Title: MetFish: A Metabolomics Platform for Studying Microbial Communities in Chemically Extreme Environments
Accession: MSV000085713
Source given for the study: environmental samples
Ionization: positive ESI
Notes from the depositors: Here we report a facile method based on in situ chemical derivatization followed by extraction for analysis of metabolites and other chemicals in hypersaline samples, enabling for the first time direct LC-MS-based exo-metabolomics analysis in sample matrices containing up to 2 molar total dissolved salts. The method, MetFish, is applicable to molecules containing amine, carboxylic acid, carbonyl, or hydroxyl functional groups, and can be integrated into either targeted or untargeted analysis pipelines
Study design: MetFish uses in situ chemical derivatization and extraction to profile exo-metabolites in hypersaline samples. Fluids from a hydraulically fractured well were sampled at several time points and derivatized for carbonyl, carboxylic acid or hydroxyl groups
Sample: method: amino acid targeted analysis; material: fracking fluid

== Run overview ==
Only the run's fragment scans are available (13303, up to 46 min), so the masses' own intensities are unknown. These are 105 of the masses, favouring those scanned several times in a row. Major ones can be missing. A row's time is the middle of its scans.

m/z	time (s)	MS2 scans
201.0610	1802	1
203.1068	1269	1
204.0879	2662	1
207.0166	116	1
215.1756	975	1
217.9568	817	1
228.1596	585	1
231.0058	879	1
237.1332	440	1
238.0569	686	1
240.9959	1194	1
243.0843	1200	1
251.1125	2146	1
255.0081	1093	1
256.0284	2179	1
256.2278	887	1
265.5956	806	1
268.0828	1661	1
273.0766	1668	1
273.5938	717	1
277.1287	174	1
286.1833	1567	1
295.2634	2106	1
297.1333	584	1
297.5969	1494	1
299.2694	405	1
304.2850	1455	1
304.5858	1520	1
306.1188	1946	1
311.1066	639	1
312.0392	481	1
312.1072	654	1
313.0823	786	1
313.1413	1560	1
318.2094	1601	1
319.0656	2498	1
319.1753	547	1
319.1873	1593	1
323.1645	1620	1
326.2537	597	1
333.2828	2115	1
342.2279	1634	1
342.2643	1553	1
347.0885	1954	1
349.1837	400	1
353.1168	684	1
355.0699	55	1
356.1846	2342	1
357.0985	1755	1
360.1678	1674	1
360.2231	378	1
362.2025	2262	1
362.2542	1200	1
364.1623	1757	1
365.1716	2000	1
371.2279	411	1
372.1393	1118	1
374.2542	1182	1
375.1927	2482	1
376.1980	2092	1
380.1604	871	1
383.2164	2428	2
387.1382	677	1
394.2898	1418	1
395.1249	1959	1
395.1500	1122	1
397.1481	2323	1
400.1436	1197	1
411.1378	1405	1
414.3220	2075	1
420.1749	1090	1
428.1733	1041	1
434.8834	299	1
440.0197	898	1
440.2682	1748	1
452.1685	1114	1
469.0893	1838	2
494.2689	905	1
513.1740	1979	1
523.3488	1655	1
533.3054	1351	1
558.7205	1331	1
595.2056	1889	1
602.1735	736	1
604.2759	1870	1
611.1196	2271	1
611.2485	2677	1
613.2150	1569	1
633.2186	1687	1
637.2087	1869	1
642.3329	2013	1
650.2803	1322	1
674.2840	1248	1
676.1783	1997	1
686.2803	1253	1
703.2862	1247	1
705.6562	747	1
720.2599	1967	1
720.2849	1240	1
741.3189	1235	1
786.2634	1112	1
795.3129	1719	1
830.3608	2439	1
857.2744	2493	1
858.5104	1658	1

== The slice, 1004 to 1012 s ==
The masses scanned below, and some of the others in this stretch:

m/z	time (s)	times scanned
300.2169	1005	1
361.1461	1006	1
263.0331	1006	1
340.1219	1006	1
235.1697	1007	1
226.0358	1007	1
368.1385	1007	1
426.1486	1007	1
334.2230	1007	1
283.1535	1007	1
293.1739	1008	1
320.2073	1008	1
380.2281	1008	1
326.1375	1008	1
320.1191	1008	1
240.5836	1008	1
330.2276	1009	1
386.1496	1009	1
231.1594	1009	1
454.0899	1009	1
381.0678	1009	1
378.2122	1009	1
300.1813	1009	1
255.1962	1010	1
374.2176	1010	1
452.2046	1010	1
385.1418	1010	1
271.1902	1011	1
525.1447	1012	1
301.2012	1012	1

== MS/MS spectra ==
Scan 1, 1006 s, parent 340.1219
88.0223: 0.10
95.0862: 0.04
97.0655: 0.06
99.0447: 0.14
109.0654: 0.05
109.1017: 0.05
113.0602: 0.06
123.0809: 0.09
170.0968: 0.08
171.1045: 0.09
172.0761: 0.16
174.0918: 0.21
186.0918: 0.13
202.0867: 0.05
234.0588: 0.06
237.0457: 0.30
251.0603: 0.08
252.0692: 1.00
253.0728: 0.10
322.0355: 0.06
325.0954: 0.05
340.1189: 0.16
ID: Ion formula probably C16H22NO5S+.
Peaks:
  m/z 252.0692 C12H14NO3S+
  m/z 237.0457 C11H11NO3S+•
  m/z 234.0588 C12H12NO2S+
  m/z 202.0867 C12H12NO2+
  m/z 186.0918 C12H12NO+
  m/z 172.0761 C11H10NO+
  m/z 123.0809 C8H11O+
  m/z 113.0602 C6H9O2+
  m/z 109.1017 C8H13+
  m/z 109.0654 C7H9O+
  m/z 99.0447 C5H7O2+
  m/z 97.0655 C6H9O+
  m/z 95.0862 C7H11+
  m/z 88.0223 C3H6NS+

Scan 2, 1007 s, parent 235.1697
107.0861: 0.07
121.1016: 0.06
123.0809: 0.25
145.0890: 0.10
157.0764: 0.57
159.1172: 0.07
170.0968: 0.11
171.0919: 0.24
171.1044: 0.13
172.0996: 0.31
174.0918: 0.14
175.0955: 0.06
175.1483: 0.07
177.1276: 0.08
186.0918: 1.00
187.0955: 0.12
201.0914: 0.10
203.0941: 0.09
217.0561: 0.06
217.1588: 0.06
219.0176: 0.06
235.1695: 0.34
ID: Ion C15H23O2+, likely [M+H]+ of C15H22O2; structure open. Some main peaks are unassigned, so the spectrum may be mixed.

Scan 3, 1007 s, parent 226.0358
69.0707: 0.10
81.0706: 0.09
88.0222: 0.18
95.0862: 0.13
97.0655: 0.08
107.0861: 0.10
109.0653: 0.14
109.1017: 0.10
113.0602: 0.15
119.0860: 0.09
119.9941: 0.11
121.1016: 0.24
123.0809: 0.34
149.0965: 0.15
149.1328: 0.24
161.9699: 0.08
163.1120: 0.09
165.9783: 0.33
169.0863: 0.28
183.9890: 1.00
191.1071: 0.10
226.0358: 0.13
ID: Ion formula probably C10H12NOS2+.
Peaks:
  m/z 226.0358 C10H12NOS2+ precursor
  m/z 183.9890 C7H6NOS2+
  m/z 165.9783 C7H4NS2+
  m/z 123.0809 C8H11O+
  m/z 119.9941 C3H6NS2+
  m/z 119.0860 C9H11+
  m/z 109.0653 C7H9O+
  m/z 107.0861 C8H11+
  m/z 97.0655 C6H9O+
  m/z 95.0862 C7H11+
  m/z 88.0222 C3H6NS+
  m/z 81.0706 C6H9+
  m/z 69.0707 C5H9+

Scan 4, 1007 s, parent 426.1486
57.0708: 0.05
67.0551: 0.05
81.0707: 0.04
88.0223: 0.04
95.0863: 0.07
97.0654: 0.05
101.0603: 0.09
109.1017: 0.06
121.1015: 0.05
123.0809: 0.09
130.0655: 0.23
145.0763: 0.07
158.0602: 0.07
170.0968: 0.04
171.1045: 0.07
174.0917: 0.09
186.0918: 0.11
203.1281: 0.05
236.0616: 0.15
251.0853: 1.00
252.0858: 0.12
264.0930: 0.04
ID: Ion C22H24N3O4S+, likely [M+H]+ of C22H23N3O4S; structure open.
Peaks:
  m/z 251.0853 C12H15N2O2S+
  m/z 236.0616 C11H12N2O2S+•
  m/z 186.0918 C12H12NO+
  m/z 158.0602 C10H8NO+
  m/z 145.0763 C9H9N2+
  m/z 130.0655 C9H8N+
  m/z 123.0809 C8H11O+
  m/z 121.1015 C9H13+
  m/z 109.1017 C8H13+
  m/z 101.0603 C5H9O2+
  m/z 97.0654 C6H9O+
  m/z 95.0863 C7H11+
  m/z 88.0223 C3H6NS+
  m/z 81.0707 C6H9+
  m/z 67.0551 C5H7+
  m/z 57.0708 C4H9+

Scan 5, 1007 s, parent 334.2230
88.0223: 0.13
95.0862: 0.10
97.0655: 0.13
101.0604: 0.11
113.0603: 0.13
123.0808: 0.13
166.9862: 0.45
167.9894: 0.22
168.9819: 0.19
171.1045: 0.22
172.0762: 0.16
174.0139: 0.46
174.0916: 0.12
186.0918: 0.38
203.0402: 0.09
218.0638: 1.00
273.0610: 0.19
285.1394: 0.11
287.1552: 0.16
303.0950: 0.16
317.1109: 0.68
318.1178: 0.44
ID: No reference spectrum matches. No confident formula. By mass alone: 123.0808 C8H11O+, 113.0603 C6H9O2+, 101.0604 C5H9O2+, 97.0655 C6H9O+, 95.0862 C7H11+.

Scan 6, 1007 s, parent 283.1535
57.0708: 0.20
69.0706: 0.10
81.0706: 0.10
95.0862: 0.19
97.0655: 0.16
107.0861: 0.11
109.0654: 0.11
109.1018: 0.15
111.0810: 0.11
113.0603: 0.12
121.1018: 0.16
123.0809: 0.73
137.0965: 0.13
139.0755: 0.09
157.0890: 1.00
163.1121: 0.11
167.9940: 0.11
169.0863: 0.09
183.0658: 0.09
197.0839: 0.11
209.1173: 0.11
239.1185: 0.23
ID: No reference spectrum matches. No confident formula. Precursor loses C6H10O4 to 137.0965, C6H10O5 to 121.1018. By mass alone: 137.0965 C9H13O+, 123.0809 C8H11O+, 121.1018 C9H13+, 113.0603 C6H9O2+, 111.0810 C7H11O+, 109.1018 C8H13+, 109.0654 C7H9O+, 107.0861 C8H11+, 97.0655 C6H9O+, 95.0862 C7H11+, 81.0706 C6H9+, 69.0706 C5H9+, 57.0708 C4H9+.

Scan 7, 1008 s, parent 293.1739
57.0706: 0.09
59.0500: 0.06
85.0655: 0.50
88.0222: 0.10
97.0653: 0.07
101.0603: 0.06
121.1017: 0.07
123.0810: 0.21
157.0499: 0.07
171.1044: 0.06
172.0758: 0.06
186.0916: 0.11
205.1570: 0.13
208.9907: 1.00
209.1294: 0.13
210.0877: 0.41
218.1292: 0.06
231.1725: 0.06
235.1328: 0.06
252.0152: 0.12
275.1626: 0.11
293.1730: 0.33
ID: Ion formula probably C15H26NaO4+. This ion alone may not settle the call.

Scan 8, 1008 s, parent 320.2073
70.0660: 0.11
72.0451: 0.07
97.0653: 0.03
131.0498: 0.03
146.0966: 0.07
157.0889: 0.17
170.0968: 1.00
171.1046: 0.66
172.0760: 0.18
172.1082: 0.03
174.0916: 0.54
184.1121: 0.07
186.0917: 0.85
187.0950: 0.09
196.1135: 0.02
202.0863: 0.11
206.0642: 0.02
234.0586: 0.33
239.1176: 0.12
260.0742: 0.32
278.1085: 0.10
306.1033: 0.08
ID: Ion formula probably C15H30NO6+. This ion alone may not settle the call.
Peaks:
  m/z 172.0760 C11H10NO+
  m/z 157.0889 C11H11N+•
  m/z 146.0966 C10H12N+
  m/z 72.0451 C3H6NO+
  m/z 70.0660 C4H8N+

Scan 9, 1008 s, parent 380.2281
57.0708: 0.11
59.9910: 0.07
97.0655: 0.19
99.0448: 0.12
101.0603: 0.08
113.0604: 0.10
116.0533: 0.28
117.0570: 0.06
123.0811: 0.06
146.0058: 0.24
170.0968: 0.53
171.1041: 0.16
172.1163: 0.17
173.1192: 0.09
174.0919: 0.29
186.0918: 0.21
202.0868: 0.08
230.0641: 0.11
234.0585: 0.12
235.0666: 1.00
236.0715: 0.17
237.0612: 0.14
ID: Ion formula C17H34NO8+; adduct and structure open. This scan alone may not settle the call.

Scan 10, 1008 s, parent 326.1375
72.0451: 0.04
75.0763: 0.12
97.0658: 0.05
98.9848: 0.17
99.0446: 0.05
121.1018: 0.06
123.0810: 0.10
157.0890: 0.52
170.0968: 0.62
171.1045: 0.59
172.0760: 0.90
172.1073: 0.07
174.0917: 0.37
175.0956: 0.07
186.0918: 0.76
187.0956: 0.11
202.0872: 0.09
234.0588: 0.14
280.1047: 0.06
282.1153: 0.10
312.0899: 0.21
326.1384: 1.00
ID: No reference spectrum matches. No confident formula. By mass alone: 123.0810 C8H11O+, 121.1018 C9H13+, 99.0446 C5H7O2+, 97.0658 C6H9O+.

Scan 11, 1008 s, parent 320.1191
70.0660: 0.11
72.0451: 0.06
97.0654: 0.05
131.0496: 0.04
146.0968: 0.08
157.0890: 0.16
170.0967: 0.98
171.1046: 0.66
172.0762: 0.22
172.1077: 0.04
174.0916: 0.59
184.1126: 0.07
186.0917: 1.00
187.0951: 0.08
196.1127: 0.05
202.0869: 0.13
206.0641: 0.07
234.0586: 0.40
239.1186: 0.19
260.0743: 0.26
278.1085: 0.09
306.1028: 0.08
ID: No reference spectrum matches. No confident formula. By mass alone: 97.0654 C6H9O+, 72.0451 C3H6NO+, 70.0660 C4H8N+.

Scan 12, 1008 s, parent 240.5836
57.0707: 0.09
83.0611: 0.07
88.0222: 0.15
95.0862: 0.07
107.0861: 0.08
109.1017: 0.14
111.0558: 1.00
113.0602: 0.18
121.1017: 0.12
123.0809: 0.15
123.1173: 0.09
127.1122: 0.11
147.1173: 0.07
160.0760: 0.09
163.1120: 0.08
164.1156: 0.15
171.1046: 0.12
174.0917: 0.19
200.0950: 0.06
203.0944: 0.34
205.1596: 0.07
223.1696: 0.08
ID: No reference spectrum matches. No confident formula.

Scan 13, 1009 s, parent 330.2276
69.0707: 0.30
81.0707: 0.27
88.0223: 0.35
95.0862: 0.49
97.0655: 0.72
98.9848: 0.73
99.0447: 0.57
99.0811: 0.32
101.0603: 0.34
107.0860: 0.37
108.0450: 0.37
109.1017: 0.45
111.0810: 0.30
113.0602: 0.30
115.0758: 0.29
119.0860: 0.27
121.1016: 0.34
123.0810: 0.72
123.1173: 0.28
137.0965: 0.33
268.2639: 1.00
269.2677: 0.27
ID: Ion formula probably C17H32NO5+.
Peaks:
  m/z 137.0965 C9H13O+
  m/z 123.1173 C9H15+
  m/z 123.0810 C8H11O+
  m/z 121.1016 C9H13+
  m/z 119.0860 C9H11+
  m/z 115.0758 C6H11O2+
  m/z 113.0602 C6H9O2+
  m/z 111.0810 C7H11O+
  m/z 109.1017 C8H13+
  m/z 107.0860 C8H11+
  m/z 101.0603 C5H9O2+
  m/z 99.0811 C6H11O+
  m/z 99.0447 C5H7O2+
  m/z 97.0655 C6H9O+
  m/z 95.0862 C7H11+
  m/z 81.0707 C6H9+
  m/z 69.0707 C5H9+

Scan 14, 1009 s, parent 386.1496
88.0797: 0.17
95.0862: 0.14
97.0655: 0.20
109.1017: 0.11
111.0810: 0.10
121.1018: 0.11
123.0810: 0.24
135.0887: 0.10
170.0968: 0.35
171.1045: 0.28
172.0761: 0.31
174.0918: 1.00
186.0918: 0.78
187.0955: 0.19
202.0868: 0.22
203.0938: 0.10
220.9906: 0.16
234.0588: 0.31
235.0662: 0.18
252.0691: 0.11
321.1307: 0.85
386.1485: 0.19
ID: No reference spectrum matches. No confident formula. By mass alone: 123.0810 C8H11O+, 121.1018 C9H13+, 111.0810 C7H11O+, 109.1017 C8H13+, 97.0655 C6H9O+, 95.0862 C7H11+.

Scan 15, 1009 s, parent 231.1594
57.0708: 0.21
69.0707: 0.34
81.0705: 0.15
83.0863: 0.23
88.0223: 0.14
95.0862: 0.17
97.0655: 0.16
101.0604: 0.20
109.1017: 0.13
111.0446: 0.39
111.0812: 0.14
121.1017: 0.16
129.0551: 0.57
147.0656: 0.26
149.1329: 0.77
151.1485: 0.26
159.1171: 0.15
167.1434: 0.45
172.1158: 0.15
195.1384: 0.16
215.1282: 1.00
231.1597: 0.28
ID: Ion C12H23O4+, likely [M+H]+ of C12H22O4; structure open.
Peaks:
  m/z 231.1597 C12H23O4+ precursor
  m/z 215.1282 C11H19O4+
  m/z 195.1384 C12H19O2+
  m/z 167.1434 C11H19O+
  m/z 159.1171 C12H15+
  m/z 151.1485 C11H19+
  m/z 149.1329 C11H17+
  m/z 147.0656 C6H11O4+
  m/z 129.0551 C6H9O3+
  m/z 121.1017 C9H13+
  m/z 111.0812 C7H11O+
  m/z 111.0446 C6H7O2+
  m/z 109.1017 C8H13+
  m/z 101.0604 C5H9O2+
  m/z 97.0655 C6H9O+
  m/z 95.0862 C7H11+
  m/z 83.0863 C6H11+
  m/z 81.0705 C6H9+
  m/z 69.0707 C5H9+
  m/z 57.0708 C4H9+

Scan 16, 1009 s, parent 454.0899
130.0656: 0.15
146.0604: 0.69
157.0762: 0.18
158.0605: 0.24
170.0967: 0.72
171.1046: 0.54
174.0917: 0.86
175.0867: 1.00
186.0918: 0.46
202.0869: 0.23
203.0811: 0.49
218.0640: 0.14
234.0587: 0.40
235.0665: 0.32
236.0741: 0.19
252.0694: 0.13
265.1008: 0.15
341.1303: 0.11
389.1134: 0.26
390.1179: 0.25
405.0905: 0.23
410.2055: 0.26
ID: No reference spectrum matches. No confident formula. By mass alone: 157.0762 C10H9N2+, 130.0656 C9H8N+.

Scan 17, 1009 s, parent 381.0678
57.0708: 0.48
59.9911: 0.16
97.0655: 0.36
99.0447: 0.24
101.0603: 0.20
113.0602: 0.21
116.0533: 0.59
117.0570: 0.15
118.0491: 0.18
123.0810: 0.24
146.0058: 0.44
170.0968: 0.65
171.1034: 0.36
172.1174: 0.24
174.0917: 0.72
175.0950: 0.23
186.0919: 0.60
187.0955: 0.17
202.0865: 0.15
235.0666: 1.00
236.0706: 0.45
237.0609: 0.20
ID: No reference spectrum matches. No confident formula. By mass alone: 123.0810 C8H11O+, 113.0602 C6H9O2+, 101.0603 C5H9O2+, 99.0447 C5H7O2+, 97.0655 C6H9O+, 57.0708 C4H9+.

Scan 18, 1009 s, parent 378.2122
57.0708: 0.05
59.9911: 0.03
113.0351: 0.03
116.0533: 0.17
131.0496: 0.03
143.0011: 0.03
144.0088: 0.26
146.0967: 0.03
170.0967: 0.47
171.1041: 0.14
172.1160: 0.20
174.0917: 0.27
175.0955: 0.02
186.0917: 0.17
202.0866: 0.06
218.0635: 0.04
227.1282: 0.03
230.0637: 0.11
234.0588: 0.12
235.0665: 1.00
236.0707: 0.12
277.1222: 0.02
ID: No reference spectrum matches. No confident formula. By mass alone: 57.0708 C4H9+.

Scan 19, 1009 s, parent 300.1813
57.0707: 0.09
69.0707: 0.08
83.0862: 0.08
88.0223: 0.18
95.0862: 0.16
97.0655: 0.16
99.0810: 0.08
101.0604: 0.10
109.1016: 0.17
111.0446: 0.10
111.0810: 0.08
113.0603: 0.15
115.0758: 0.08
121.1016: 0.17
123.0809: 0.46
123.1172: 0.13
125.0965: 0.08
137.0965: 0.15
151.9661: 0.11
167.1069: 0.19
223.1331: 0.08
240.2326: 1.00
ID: Ion C15H26NO5+, likely [M+NH4]+ of C15H22O5; structure open.
Peaks:
  m/z 223.1331 C13H19O3+
  m/z 167.1069 C10H15O2+
  m/z 137.0965 C9H13O+
  m/z 125.0965 C8H13O+
  m/z 123.1172 C9H15+
  m/z 123.0809 C8H11O+
  m/z 121.1016 C9H13+
  m/z 115.0758 C6H11O2+
  m/z 113.0603 C6H9O2+
  m/z 111.0810 C7H11O+
  m/z 111.0446 C6H7O2+
  m/z 109.1016 C8H13+
  m/z 101.0604 C5H9O2+
  m/z 99.0810 C6H11O+
  m/z 97.0655 C6H9O+
  m/z 95.0862 C7H11+
  m/z 83.0862 C6H11+
  m/z 69.0707 C5H9+
  m/z 57.0707 C4H9+

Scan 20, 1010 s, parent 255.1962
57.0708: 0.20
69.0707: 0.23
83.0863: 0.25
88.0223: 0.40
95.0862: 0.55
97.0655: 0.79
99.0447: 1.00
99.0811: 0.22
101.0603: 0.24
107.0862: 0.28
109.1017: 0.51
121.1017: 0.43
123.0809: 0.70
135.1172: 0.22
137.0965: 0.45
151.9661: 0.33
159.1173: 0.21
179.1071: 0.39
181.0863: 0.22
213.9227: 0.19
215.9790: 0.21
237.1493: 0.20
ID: Ion formula C15H27O3+; adduct and structure open.
Peaks:
  m/z 159.1173 C12H15+
  m/z 137.0965 C9H13O+
  m/z 135.1172 C10H15+
  m/z 123.0809 C8H11O+
  m/z 121.1017 C9H13+
  m/z 109.1017 C8H13+
  m/z 107.0862 C8H11+
  m/z 101.0603 C5H9O2+
  m/z 99.0811 C6H11O+
  m/z 99.0447 C5H7O2+
  m/z 97.0655 C6H9O+
  m/z 95.0862 C7H11+
  m/z 83.0863 C6H11+
  m/z 69.0707 C5H9+
  m/z 57.0708 C4H9+

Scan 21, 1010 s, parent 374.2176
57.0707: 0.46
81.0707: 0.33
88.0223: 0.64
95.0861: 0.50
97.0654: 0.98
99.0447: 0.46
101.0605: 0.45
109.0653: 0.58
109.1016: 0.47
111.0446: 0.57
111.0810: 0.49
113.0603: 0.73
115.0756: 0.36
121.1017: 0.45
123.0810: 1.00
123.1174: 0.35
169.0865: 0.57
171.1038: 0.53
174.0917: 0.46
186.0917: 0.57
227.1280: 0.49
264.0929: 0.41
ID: Ion formula probably C18H32NO7+.
Peaks:
  m/z 186.0917 C12H12NO+
  m/z 169.0865 C9H13O3+
  m/z 123.1174 C9H15+
  m/z 123.0810 C8H11O+
  m/z 121.1017 C9H13+
  m/z 115.0756 C6H11O2+
  m/z 113.0603 C6H9O2+
  m/z 111.0810 C7H11O+
  m/z 111.0446 C6H7O2+
  m/z 109.1016 C8H13+
  m/z 109.0653 C7H9O+
  m/z 101.0605 C5H9O2+
  m/z 99.0447 C5H7O2+
  m/z 97.0654 C6H9O+
  m/z 95.0861 C7H11+
  m/z 81.0707 C6H9+
  m/z 57.0707 C4H9+

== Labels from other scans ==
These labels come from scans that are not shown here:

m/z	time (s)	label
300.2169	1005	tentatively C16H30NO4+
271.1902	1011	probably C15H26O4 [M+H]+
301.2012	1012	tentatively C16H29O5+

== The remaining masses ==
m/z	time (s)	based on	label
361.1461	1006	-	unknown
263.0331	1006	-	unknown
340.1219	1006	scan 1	tentatively C16H22NO5S+
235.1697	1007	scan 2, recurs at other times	probably C15H22O2 [M+H]+ (the spectrum may be mixed) (perhaps background, or a peak's tail)
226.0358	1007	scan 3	tentatively C10H12NOS2+
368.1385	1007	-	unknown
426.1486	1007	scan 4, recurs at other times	probably C22H23N3O4S [M+H]+ (perhaps background, or a peak's tail)
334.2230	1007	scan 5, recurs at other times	unknown (perhaps background, or a peak's tail)
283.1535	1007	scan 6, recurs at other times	unknown (perhaps background, or a peak's tail)
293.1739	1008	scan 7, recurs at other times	tentatively C15H26NaO4+ (perhaps background, or a peak's tail)
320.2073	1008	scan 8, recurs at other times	tentatively C15H30NO6+ (perhaps background, or a peak's tail)
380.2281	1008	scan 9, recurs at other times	probably C17H34NO8+ (perhaps background, or a peak's tail)
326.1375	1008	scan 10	unknown
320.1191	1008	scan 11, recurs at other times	unknown (perhaps background, or a peak's tail)
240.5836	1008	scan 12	unknown
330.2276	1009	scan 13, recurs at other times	tentatively C17H32NO5+ (perhaps background, or a peak's tail)
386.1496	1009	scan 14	unknown
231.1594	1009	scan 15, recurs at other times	probably C12H22O4 [M+H]+ (perhaps background, or a peak's tail)
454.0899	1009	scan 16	unknown
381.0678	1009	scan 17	unknown
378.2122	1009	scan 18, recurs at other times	unknown (perhaps background, or a peak's tail)
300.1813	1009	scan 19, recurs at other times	probably C15H22O5 [M+NH4]+ (perhaps background, or a peak's tail)
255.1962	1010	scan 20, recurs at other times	C15H27O3+ (perhaps background, or a peak's tail)
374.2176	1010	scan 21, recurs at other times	tentatively C18H32NO7+ (perhaps background, or a peak's tail)
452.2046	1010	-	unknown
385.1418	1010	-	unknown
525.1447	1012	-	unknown